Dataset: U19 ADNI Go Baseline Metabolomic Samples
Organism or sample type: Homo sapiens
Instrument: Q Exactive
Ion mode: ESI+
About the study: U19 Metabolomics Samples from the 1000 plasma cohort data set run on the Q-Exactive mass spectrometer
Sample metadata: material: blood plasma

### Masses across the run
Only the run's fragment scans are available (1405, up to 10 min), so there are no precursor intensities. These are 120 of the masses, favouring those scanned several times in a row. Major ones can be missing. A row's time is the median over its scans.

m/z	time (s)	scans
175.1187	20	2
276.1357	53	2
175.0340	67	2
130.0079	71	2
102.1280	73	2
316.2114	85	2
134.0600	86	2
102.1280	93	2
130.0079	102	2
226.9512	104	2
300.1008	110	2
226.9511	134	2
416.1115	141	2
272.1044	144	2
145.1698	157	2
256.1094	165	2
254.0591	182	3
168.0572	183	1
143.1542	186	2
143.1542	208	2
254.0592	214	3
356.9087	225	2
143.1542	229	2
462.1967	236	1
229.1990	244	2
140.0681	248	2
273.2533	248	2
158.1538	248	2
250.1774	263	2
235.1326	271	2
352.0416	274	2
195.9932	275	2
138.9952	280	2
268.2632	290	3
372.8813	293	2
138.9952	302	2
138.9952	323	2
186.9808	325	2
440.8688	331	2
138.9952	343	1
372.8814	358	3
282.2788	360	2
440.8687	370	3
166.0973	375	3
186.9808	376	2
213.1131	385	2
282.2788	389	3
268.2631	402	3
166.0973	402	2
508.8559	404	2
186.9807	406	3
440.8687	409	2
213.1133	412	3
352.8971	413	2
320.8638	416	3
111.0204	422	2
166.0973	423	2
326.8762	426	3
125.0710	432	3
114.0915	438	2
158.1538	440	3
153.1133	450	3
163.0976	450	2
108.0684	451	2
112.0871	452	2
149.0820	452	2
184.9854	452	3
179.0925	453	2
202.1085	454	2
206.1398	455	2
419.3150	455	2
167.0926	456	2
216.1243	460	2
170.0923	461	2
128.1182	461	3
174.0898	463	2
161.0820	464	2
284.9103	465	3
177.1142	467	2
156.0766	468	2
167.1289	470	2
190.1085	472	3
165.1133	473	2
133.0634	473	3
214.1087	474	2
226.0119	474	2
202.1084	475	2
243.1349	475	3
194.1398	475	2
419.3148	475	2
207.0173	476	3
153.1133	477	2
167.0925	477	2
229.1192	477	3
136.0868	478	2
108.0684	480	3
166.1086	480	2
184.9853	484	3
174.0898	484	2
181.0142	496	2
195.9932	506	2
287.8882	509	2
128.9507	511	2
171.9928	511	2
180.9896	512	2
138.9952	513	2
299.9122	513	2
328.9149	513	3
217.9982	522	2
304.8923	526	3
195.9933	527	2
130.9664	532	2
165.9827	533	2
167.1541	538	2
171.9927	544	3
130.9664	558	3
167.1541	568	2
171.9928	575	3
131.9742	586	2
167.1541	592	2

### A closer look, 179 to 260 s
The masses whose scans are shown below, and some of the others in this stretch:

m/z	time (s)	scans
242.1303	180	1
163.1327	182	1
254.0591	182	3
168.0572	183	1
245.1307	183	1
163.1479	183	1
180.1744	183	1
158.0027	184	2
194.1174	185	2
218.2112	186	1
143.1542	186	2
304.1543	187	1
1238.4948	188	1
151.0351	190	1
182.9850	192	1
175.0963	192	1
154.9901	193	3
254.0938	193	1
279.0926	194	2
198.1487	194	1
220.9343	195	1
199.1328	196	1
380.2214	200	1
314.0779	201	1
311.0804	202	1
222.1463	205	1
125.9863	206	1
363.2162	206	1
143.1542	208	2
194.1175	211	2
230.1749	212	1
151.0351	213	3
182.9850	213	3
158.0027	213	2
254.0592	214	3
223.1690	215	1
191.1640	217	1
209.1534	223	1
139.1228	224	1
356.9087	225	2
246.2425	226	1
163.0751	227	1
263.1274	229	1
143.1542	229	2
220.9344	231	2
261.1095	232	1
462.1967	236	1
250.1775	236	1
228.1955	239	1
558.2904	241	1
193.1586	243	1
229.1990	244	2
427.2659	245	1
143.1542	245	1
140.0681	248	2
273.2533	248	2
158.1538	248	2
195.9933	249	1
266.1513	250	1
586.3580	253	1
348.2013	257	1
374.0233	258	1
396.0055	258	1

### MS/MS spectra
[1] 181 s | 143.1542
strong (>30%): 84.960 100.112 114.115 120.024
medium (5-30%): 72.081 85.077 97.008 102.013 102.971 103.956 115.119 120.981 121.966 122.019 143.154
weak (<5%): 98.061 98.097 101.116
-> Likely formula C8H18N2 ([M+H]+, ion C8H19N2+). Estimated probability 0.74.
Peaks:
143.154 C8H19N2+ precursor
100.112 C6H14N+ (C2H5N lost)
98.097 C6H12N+ (C2H7N lost)
85.077 C4H9N2+ (C4H10 lost)
72.081 C4H10N+ (C4H9N lost)

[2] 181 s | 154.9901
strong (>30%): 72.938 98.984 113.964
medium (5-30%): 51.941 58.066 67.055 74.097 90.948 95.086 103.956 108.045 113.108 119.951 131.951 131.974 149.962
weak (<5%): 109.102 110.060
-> Likely inorganic or metal-containing ion. Estimated probability 0.80.

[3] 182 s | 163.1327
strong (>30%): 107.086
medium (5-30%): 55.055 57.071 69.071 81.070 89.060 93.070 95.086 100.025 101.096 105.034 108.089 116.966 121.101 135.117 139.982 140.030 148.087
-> Likely formula C8H18O3 ([M+H]+, ion C8H19O3+).

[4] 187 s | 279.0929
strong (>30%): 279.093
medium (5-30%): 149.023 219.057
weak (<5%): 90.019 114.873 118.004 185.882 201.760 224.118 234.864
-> The ion is C18H16OP+. This scan alone may not settle the call.

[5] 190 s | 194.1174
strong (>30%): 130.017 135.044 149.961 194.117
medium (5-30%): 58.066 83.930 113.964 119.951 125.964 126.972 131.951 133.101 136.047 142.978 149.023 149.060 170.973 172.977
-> The ion is C11H16NO2+. This scan alone may not settle the call. Much of the strong signal is not assigned to this ion.

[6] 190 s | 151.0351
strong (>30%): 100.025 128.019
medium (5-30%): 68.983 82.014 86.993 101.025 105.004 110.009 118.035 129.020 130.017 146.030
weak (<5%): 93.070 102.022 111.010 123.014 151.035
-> Probably not a sample metabolite as such: magnesium adduct ion, MgC5H7N2O2+. Estimated probability 0.79.

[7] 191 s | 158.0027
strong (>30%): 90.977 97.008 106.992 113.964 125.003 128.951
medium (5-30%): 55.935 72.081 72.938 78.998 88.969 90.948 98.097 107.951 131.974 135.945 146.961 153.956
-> No annotation.

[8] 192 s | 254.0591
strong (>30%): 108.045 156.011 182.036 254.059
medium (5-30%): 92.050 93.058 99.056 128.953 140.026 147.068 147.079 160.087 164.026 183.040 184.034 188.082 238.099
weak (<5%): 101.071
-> Likely formula C10H11N3O3S ([M+H]+, ion C10H12N3O3S+). Estimated probability 1.00. Likely class: Benzene and substituted derivatives.
Peaks:
254.059 C10H12N3O3S+ precursor
188.082 C10H10N3O+ (H2O2S lost)
160.087 C9H10N3+ (CH2O3S lost)
156.011 C6H6NO2S+ (C4H6N2O lost)
147.079 C8H9N3+•
108.045 C6H6NO+
101.071 C4H9N2O+
99.056 C4H7N2O+
93.058 C6H7N+•
92.050 C6H6N+

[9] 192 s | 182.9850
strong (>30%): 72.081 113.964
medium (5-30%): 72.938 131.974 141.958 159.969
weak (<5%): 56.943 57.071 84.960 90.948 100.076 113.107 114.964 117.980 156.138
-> Probably not a sample metabolite as such: iron adduct ion, FeC5H7N2O2+. Estimated probability 0.82.

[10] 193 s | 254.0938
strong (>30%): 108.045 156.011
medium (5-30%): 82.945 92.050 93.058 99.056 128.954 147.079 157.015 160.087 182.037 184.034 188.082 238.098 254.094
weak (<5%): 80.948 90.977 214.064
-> The ion is C13H17ClNO2+. This ion alone may not settle the call.

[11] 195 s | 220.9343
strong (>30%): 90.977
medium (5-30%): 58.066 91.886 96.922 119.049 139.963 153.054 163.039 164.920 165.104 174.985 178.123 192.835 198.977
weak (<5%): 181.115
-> Likely inorganic or metal-containing ion. Estimated probability 0.80.

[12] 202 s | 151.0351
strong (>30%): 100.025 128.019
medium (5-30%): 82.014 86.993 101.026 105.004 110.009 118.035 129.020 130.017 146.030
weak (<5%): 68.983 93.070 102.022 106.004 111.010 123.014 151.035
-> Probably not a sample metabolite as such: magnesium adduct ion, MgC5H7N2O2+. Estimated probability 0.79.

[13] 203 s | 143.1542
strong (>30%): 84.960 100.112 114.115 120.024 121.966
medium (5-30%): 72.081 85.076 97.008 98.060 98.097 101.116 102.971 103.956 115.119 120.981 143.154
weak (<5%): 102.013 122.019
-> Likely formula C8H18N2 ([M+H]+, ion C8H19N2+). Estimated probability 0.74.
Peaks:
143.154 C8H19N2+ precursor
100.112 C6H14N+ (C2H5N lost)
98.097 C6H12N+ (C2H7N lost)
85.076 C4H9N2+ (C4H10 lost)
72.081 C4H10N+ (C4H9N lost)

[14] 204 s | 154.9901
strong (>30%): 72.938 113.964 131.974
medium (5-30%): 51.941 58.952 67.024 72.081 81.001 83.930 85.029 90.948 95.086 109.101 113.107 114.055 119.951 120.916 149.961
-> Likely inorganic or metal-containing ion. Estimated probability 0.80.

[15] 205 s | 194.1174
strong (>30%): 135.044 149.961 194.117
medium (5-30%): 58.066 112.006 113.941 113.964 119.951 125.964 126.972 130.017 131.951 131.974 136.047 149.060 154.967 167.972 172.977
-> The ion is C11H16NO2+. This scan alone may not settle the call. Much of the strong signal is not assigned to this ion.

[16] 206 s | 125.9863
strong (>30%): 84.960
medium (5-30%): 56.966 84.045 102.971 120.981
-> Probably not a sample metabolite as such: calcium adduct ion, CaC3H4NO2+. Estimated probability 0.65.

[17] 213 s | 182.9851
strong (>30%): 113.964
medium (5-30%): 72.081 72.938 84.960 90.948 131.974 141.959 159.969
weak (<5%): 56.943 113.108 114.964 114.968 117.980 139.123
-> Likely inorganic or metal-containing ion. Estimated probability 0.80.

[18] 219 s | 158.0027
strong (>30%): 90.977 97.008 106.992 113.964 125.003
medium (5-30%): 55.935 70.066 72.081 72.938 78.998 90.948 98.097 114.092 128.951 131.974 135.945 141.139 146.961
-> Unknown.

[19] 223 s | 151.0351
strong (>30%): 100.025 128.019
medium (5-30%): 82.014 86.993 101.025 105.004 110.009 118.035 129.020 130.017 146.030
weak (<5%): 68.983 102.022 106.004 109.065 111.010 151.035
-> Probably not a sample metabolite as such: magnesium adduct ion, MgC5H7N2O2+. Estimated probability 0.79.

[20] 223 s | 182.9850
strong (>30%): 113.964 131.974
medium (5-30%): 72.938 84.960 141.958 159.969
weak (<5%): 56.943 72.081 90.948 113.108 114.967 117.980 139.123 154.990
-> Likely inorganic or metal-containing ion. Estimated probability 0.80.

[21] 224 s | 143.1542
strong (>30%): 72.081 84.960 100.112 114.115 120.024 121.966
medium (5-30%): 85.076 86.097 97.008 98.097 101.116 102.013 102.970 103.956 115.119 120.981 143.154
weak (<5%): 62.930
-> Likely formula C8H18N2 ([M+H]+, ion C8H19N2+). Estimated probability 0.74.
Peaks:
143.154 C8H19N2+ precursor
100.112 C6H14N+ (C2H5N lost)
98.097 C6H12N+ (C2H7N lost)
86.097 C5H12N+ (C3H7N lost)
85.076 C4H9N2+ (C4H10 lost)
72.081 C4H10N+ (C4H9N lost)

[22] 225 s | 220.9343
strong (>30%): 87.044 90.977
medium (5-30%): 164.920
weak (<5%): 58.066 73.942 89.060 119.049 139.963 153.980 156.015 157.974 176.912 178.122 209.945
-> Likely inorganic or metal-containing ion. This scan alone may not settle the call. Estimated probability 0.78.

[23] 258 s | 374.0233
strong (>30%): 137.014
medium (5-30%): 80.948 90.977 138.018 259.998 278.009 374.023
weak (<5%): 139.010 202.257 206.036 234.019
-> Neutral formula C14H13N3O4S2 ([M+Na]+); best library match Meloxicam, SMILES C1(O)=C(C(=O)Nc2ncc(C)s2)N(C)S(=O)(=O)c2ccccc21. Alternative with the same formula: Cc1cnc(NC(=O)C2C(=O)c3ccccc3S(=O)(=O)N2C)s1. Class: Organoheterocyclic compounds > Benzothiazines.
Peaks:
374.023 C14H13N3NaO4S2+ precursor
259.998 C10H7NNaO4S+
234.019 C9H9NNaO3S+
137.014 C4H6N2NaS+

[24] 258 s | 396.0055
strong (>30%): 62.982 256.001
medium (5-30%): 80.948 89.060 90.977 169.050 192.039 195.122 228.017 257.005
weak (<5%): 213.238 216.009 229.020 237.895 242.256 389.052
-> Appears at about the same time as scan 23, and the two masses fit one molecule, C14H13N3O4S2, as [M+Na]+ there and [M+2Na-H]+ here. Without that clue: Low-mass fragments fit 169.050 C8H9O4+, 89.060 C4H9O2+.

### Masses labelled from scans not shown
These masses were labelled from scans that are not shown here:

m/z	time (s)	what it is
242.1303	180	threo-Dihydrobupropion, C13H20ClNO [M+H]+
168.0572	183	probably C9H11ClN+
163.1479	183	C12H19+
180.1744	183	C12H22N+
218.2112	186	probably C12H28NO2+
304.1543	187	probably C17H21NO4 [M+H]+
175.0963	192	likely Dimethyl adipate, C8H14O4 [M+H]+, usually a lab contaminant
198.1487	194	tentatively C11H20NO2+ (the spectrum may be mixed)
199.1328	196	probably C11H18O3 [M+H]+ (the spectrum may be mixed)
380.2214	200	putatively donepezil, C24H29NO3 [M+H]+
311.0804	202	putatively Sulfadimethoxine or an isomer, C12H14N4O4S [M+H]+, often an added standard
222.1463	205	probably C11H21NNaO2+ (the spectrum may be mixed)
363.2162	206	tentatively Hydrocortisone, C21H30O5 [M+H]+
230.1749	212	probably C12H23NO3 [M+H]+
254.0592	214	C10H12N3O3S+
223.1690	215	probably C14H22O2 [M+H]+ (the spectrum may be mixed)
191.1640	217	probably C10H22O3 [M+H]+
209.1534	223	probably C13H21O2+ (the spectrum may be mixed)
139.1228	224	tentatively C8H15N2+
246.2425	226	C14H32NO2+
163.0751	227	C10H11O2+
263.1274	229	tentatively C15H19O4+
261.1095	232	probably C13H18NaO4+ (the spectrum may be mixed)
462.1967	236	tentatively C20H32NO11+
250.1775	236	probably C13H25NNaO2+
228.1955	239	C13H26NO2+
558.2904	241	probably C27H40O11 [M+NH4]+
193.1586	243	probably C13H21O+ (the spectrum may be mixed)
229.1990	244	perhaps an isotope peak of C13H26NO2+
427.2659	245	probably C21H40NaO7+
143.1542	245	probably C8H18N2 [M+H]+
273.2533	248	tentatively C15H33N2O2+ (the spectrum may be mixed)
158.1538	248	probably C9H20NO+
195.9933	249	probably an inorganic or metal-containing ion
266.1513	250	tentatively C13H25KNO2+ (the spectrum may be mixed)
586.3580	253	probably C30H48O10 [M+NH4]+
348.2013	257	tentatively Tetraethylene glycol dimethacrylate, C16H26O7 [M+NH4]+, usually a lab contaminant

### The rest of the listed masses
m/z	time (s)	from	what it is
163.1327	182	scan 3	probably C8H18O3 [M+H]+
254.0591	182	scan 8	probably C10H11N3O3S [M+H]+
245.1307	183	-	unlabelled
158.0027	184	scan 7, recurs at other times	unlabelled (perhaps background, or a peak's tail)
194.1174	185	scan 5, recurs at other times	probably C11H16NO2+ (the spectrum may be mixed) (perhaps background, or a peak's tail)
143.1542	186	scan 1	probably C8H18N2 [M+H]+
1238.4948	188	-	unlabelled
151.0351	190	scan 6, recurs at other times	probably a magnesium adduct ion (perhaps background, or a peak's tail)
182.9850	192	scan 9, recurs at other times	probably an iron adduct ion (perhaps background, or a peak's tail)
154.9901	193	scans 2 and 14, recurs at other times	probably an inorganic or metal-containing ion (perhaps background, or a peak's tail)
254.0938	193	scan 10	probably C13H17ClNO2+
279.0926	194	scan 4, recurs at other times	probably C18H16OP+ (perhaps background, or a peak's tail)
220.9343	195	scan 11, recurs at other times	probably an inorganic or metal-containing ion (perhaps background, or a peak's tail)
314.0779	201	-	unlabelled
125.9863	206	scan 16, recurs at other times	probably a calcium adduct ion (perhaps background, or a peak's tail)
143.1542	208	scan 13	probably C8H18N2 [M+H]+
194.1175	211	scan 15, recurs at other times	probably C11H16NO2+ (the spectrum may be mixed) (perhaps background, or a peak's tail)
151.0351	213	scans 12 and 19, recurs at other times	probably a magnesium adduct ion (perhaps background, or a peak's tail)
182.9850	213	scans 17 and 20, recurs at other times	probably an inorganic or metal-containing ion (perhaps background, or a peak's tail)
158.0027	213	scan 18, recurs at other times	unlabelled (perhaps background, or a peak's tail)
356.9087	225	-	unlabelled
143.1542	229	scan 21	probably C8H18N2 [M+H]+
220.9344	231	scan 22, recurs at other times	probably an inorganic or metal-containing ion (perhaps background, or a peak's tail)
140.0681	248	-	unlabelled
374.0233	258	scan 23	putatively Meloxicam or an isomer, C14H13N3O4S2 [M+Na]+
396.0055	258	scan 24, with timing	probably [M+2Na-H]+ of the molecule that gives 374.0233 (putatively Meloxicam or an isomer)

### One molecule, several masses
- At 258 s, 2 masses probably come from one molecule, putatively Meloxicam or an isomer (C14H13N3O4S2): 374.0233 [M+Na]+ and 396.0055 [M+2Na-H]+.